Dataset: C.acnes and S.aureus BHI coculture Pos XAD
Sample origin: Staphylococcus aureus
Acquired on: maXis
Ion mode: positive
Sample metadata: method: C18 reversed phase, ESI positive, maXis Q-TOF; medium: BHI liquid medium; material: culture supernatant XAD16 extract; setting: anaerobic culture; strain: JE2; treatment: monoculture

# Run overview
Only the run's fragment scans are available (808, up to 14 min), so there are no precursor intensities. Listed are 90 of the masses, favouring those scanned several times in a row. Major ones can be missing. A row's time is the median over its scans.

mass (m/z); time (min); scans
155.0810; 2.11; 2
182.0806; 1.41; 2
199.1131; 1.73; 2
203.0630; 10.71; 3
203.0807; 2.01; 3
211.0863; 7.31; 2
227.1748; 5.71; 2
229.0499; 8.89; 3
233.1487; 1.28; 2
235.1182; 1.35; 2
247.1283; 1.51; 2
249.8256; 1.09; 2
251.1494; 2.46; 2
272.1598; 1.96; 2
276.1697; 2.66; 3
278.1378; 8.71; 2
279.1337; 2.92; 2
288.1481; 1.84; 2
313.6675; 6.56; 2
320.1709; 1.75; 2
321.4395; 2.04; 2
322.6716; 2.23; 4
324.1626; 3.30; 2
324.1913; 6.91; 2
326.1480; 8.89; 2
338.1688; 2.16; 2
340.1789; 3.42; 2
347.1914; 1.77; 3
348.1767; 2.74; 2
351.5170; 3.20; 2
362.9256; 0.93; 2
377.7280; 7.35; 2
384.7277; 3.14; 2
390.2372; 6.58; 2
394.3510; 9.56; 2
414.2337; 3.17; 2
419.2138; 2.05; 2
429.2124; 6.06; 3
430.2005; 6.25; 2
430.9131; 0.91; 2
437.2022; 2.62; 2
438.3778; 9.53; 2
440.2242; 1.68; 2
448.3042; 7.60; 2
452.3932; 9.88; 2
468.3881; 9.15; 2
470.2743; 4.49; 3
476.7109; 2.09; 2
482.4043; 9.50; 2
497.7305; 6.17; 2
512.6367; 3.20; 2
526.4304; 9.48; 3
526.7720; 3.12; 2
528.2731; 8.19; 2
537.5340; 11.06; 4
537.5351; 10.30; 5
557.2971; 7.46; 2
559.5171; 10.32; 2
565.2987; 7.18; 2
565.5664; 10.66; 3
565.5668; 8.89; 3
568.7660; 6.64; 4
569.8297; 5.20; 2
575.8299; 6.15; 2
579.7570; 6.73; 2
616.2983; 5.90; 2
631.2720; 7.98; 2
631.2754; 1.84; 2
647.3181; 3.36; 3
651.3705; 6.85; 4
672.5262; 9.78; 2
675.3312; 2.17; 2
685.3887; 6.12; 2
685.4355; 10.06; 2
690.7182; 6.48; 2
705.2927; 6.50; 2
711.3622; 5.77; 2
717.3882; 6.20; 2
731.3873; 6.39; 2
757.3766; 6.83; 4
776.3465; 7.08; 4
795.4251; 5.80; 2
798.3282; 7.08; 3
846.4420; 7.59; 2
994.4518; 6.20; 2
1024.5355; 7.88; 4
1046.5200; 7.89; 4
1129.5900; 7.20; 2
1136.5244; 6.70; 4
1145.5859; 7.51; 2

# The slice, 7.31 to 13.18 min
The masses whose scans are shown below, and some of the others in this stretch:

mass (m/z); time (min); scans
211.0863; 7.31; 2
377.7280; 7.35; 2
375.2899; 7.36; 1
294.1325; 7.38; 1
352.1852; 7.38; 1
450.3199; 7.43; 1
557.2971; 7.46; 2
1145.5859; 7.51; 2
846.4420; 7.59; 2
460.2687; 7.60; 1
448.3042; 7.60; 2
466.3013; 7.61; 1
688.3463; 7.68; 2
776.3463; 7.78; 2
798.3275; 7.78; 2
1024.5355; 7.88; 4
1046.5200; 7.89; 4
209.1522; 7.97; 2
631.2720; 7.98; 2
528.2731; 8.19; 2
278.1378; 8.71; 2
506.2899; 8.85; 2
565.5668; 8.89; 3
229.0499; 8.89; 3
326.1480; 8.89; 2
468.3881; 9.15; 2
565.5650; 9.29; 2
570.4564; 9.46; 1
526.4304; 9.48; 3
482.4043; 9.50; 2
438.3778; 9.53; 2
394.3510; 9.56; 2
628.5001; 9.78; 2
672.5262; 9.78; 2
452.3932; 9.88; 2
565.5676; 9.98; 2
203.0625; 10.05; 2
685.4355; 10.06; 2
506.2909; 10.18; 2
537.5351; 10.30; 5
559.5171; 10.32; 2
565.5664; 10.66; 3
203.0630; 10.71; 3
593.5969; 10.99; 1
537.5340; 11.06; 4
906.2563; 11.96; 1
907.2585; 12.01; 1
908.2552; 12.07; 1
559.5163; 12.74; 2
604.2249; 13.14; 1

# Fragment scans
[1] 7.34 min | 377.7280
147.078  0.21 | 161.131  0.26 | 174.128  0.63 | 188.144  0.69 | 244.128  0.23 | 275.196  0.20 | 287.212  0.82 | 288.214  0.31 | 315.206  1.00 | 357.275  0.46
By mass alone: 174.128 C12H16N+. No formula scored well. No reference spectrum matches.

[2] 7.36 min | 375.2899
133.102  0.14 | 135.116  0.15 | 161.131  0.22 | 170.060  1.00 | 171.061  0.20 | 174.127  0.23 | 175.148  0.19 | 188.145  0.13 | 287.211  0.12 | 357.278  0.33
Tentative composition C24H39O3+. A better scan would help confirm this. Some main peaks are unassigned, so the spectrum may be mixed.

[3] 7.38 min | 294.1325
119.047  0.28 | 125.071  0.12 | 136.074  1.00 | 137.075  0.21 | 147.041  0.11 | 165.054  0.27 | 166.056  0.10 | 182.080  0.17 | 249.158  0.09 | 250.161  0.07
The ion is C15H20NO5+. A better scan would help confirm this.

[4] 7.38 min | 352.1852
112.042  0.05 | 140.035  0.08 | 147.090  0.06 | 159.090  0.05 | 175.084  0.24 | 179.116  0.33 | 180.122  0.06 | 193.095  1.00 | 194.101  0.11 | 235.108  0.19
Tentative composition C17H26N3O5+.

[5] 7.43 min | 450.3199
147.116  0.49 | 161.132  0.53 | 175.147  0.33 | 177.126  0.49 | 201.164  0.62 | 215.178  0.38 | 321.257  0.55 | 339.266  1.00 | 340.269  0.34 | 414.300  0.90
[M+H]+ of C26H43NO5; best candidate, uncertain: Glycoursodeoxycholic acid, CC(CCC(=O)NCC(=O)O)C1CCC2C3C(O)CC4CC(O)CCC4(C)C3CCC12C.
Structure candidates for C26H43NO5 [M+H]+, most likely first:
  Glycoursodeoxycholic acid, CC(CCC(=O)NCC(=O)O)C1CCC2C3C(O)CC4CC(O)CCC4(C)C3CCC12C 65%
  glycodeoxycholic acid, CC(CCC(=O)NCC(=O)O)C1CCC2C3CCC4CC(O)CCC4(C)C3CC(O)C12C 3%
  not listed 32%
Assigned peaks:
  147.116: C11H15+
  161.132: C12H17+
  175.147: C13H19+
  177.126: C12H17O+
  201.164: C15H21+
  215.178: C16H23+
  321.257: C24H33+
  339.266: C24H35O+
  414.300: C26H40NO3+ loss of 2 H2O

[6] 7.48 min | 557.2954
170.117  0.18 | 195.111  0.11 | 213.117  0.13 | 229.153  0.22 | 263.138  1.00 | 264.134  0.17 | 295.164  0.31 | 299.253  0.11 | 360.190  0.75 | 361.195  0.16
By mass alone: 170.117 C9H16NO2+. No formula scored well. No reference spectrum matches.

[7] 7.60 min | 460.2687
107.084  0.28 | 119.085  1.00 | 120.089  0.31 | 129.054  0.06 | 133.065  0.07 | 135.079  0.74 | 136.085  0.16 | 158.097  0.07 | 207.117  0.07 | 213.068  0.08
Tentative composition C26H38NO6+.
Assigned peaks:
  107.084: C8H11+
  119.085: C9H11+
  129.054: C6H9O3+
  133.065: C9H9O+
  207.117: C16H15+
  213.068: C17H9+

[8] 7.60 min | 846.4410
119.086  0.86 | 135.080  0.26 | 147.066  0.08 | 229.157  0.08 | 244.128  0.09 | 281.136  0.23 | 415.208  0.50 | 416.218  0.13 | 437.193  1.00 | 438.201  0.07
By mass alone: 135.080 C9H11O+, 119.086 C9H11+. No formula scored well. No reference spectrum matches.

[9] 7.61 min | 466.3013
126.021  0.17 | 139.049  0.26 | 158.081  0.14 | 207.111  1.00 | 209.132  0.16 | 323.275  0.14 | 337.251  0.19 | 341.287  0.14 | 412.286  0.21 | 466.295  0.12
By mass alone: 158.081 C7H12NO3+. No formula scored well. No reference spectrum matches.

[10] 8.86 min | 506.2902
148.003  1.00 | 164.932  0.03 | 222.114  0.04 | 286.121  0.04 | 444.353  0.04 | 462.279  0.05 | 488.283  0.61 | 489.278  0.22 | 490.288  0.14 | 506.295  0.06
[M+Na]+ of C26H45NO5S; a weak lead is Taurolithocholic acid, CC(CCC(=O)NCCS(=O)(=O)O)C1CCC2C3CCC4CC(O)CCC4(C)C3CCC12C or something close to it. Another ion of the same compound would help confirm this.

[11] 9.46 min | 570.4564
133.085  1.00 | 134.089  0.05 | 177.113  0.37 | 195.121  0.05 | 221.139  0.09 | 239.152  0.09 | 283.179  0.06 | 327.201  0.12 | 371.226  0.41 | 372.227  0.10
C29H64NO9+; most likely C29H60O9 as [M+NH4]+. No structure assigned.
Structure candidates for C29H60O9 [M+NH4]+, most likely first:
  CCCCCCCCCCCC(C)OCCOCCOCCOCCOCCOCCOCCOCCO 27%
  CCCCCCCCCCCCCOCCOCCOCCOCCOCCOCCOCCOCCO 18%
  not listed 55%
Assigned peaks:
  133.085: C6H13O3+
  177.113: C8H17O4+
  221.139: C10H21O5+
  327.201: C14H31O8+
  371.226: C16H35O9+ loss of C13H29N

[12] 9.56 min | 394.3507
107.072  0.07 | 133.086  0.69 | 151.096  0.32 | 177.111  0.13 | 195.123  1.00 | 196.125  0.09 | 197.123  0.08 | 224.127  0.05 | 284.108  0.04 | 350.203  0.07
C21H48NO5+; most likely C21H44O5 as [M+NH4]+. No structure assigned. Likely class: Organooxygen compounds.
Structure candidates for C21H44O5 [M+NH4]+, most likely first:
  2-[2-[2-(2-tridecoxyethoxy)ethoxy]ethoxy]ethanol, CCCCCCCCCCCCCOCCOCCOCCOCCO 43%
  2-[2-[2-(2-tridecan-7-yloxyethoxy)ethoxy]ethoxy]ethanol, CCCCCCC(CCCCCC)OCCOCCOCCOCCO 3%
  CCCCCCCCCCCC(C)OCCOCCOCCOCCO (in silico) 3%
  not listed 51%
Assigned peaks:
  151.096: C6H15O4+
  195.123: C8H19O5+ loss of C13H29N

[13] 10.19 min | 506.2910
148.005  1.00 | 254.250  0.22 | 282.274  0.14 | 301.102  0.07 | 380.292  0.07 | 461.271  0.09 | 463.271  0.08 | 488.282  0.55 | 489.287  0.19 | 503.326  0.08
The ion is C26H45NNaO5S+. A better scan would help confirm this.

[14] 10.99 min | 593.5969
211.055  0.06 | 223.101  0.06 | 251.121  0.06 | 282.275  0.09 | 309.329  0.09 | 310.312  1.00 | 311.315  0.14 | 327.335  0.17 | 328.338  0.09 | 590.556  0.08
The ion is C38H77N2O2+. A better scan would help confirm this.

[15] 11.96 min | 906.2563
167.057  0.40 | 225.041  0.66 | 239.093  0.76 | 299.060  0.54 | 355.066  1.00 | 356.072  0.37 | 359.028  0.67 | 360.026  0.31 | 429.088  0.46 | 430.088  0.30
Reads as siloxane background ion.

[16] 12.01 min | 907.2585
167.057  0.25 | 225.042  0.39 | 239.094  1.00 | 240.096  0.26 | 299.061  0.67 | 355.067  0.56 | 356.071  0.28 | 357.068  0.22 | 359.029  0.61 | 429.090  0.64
Reads as siloxane background ion.

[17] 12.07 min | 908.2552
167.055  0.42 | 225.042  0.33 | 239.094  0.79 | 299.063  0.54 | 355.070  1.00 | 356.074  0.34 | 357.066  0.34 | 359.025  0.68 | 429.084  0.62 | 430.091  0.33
Reads as siloxane background ion.

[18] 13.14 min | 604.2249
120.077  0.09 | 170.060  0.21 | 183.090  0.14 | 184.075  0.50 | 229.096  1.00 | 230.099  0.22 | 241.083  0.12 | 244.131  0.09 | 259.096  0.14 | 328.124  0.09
No formula scored well. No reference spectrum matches.

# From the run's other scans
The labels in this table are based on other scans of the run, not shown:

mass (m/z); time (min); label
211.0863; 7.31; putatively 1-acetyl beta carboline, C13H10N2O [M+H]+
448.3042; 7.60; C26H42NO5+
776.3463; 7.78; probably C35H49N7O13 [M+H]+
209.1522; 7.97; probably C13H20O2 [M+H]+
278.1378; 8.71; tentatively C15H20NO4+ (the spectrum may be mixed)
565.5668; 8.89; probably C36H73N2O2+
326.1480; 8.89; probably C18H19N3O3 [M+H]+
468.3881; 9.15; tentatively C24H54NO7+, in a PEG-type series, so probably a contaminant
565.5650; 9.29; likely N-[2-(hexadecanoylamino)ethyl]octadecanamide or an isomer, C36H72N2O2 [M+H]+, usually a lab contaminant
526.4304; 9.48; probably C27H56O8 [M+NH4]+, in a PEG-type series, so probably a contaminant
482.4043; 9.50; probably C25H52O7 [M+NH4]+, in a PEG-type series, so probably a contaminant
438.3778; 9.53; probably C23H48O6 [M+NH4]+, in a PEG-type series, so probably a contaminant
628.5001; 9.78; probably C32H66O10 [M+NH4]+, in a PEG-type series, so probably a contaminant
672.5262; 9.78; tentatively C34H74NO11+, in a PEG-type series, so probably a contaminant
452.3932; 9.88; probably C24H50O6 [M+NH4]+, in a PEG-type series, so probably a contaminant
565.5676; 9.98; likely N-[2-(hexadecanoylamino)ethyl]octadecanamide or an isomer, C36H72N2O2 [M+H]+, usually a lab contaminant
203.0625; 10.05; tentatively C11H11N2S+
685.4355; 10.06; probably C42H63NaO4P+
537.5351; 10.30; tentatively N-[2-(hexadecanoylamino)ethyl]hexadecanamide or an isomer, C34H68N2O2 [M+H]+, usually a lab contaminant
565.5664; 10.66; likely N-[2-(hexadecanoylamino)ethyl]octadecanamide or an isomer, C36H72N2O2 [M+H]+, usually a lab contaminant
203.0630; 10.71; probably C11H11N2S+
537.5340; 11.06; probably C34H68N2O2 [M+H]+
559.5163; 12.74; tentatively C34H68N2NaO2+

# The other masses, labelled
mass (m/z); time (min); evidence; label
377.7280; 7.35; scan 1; unlabelled
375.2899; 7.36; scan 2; tentatively C24H39O3+ (the spectrum may be mixed)
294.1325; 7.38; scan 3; probably C15H20NO5+
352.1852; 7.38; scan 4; tentatively C17H26N3O5+
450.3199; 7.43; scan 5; tentatively Glycoursodeoxycholic acid, C26H43NO5 [M+H]+
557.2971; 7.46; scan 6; unlabelled
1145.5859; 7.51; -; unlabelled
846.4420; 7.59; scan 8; unlabelled
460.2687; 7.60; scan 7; tentatively C26H38NO6+
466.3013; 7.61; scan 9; unlabelled
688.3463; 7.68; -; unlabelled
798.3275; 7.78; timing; probably [M+Na]+ of the molecule that gives 776.3463 (C35H49N7O13)
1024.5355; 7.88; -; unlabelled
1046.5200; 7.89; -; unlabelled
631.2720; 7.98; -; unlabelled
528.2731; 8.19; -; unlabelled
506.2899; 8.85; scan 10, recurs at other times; tentatively Taurolithocholic acid or an isomer, C26H45NO5S [M+Na]+ (perhaps background, or a peak's tail)
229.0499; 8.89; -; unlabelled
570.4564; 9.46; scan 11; probably C29H60O9 [M+NH4]+, in a PEG-type series, so probably a contaminant
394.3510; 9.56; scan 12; probably C21H44O5 [M+NH4]+, in a PEG-type series, so probably a contaminant
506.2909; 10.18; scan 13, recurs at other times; probably C26H45NNaO5S+ (perhaps background, or a peak's tail)
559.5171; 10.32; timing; probably [M+Na]+ of the molecule that gives 537.5351 (tentatively N-[2-(hexadecanoylamino)ethyl]hexadecanamide or an isomer), usually a lab contaminant
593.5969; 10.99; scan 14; probably C38H77N2O2+
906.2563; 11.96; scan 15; probably a siloxane background ion
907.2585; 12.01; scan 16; probably a siloxane background ion
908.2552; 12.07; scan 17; probably a siloxane background ion
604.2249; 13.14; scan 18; unlabelled

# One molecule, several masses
- At 7.78 min, 2 masses probably come from one molecule, C35H49N7O13: 776.3463 [M+H]+ and 798.3275 [M+Na]+.
- At 10.30 min, 2 masses probably come from one molecule, tentatively N-[2-(hexadecanoylamino)ethyl]hexadecanamide or an isomer (C34H68N2O2), usually a lab contaminant: 537.5351 [M+H]+ and 559.5171 [M+Na]+.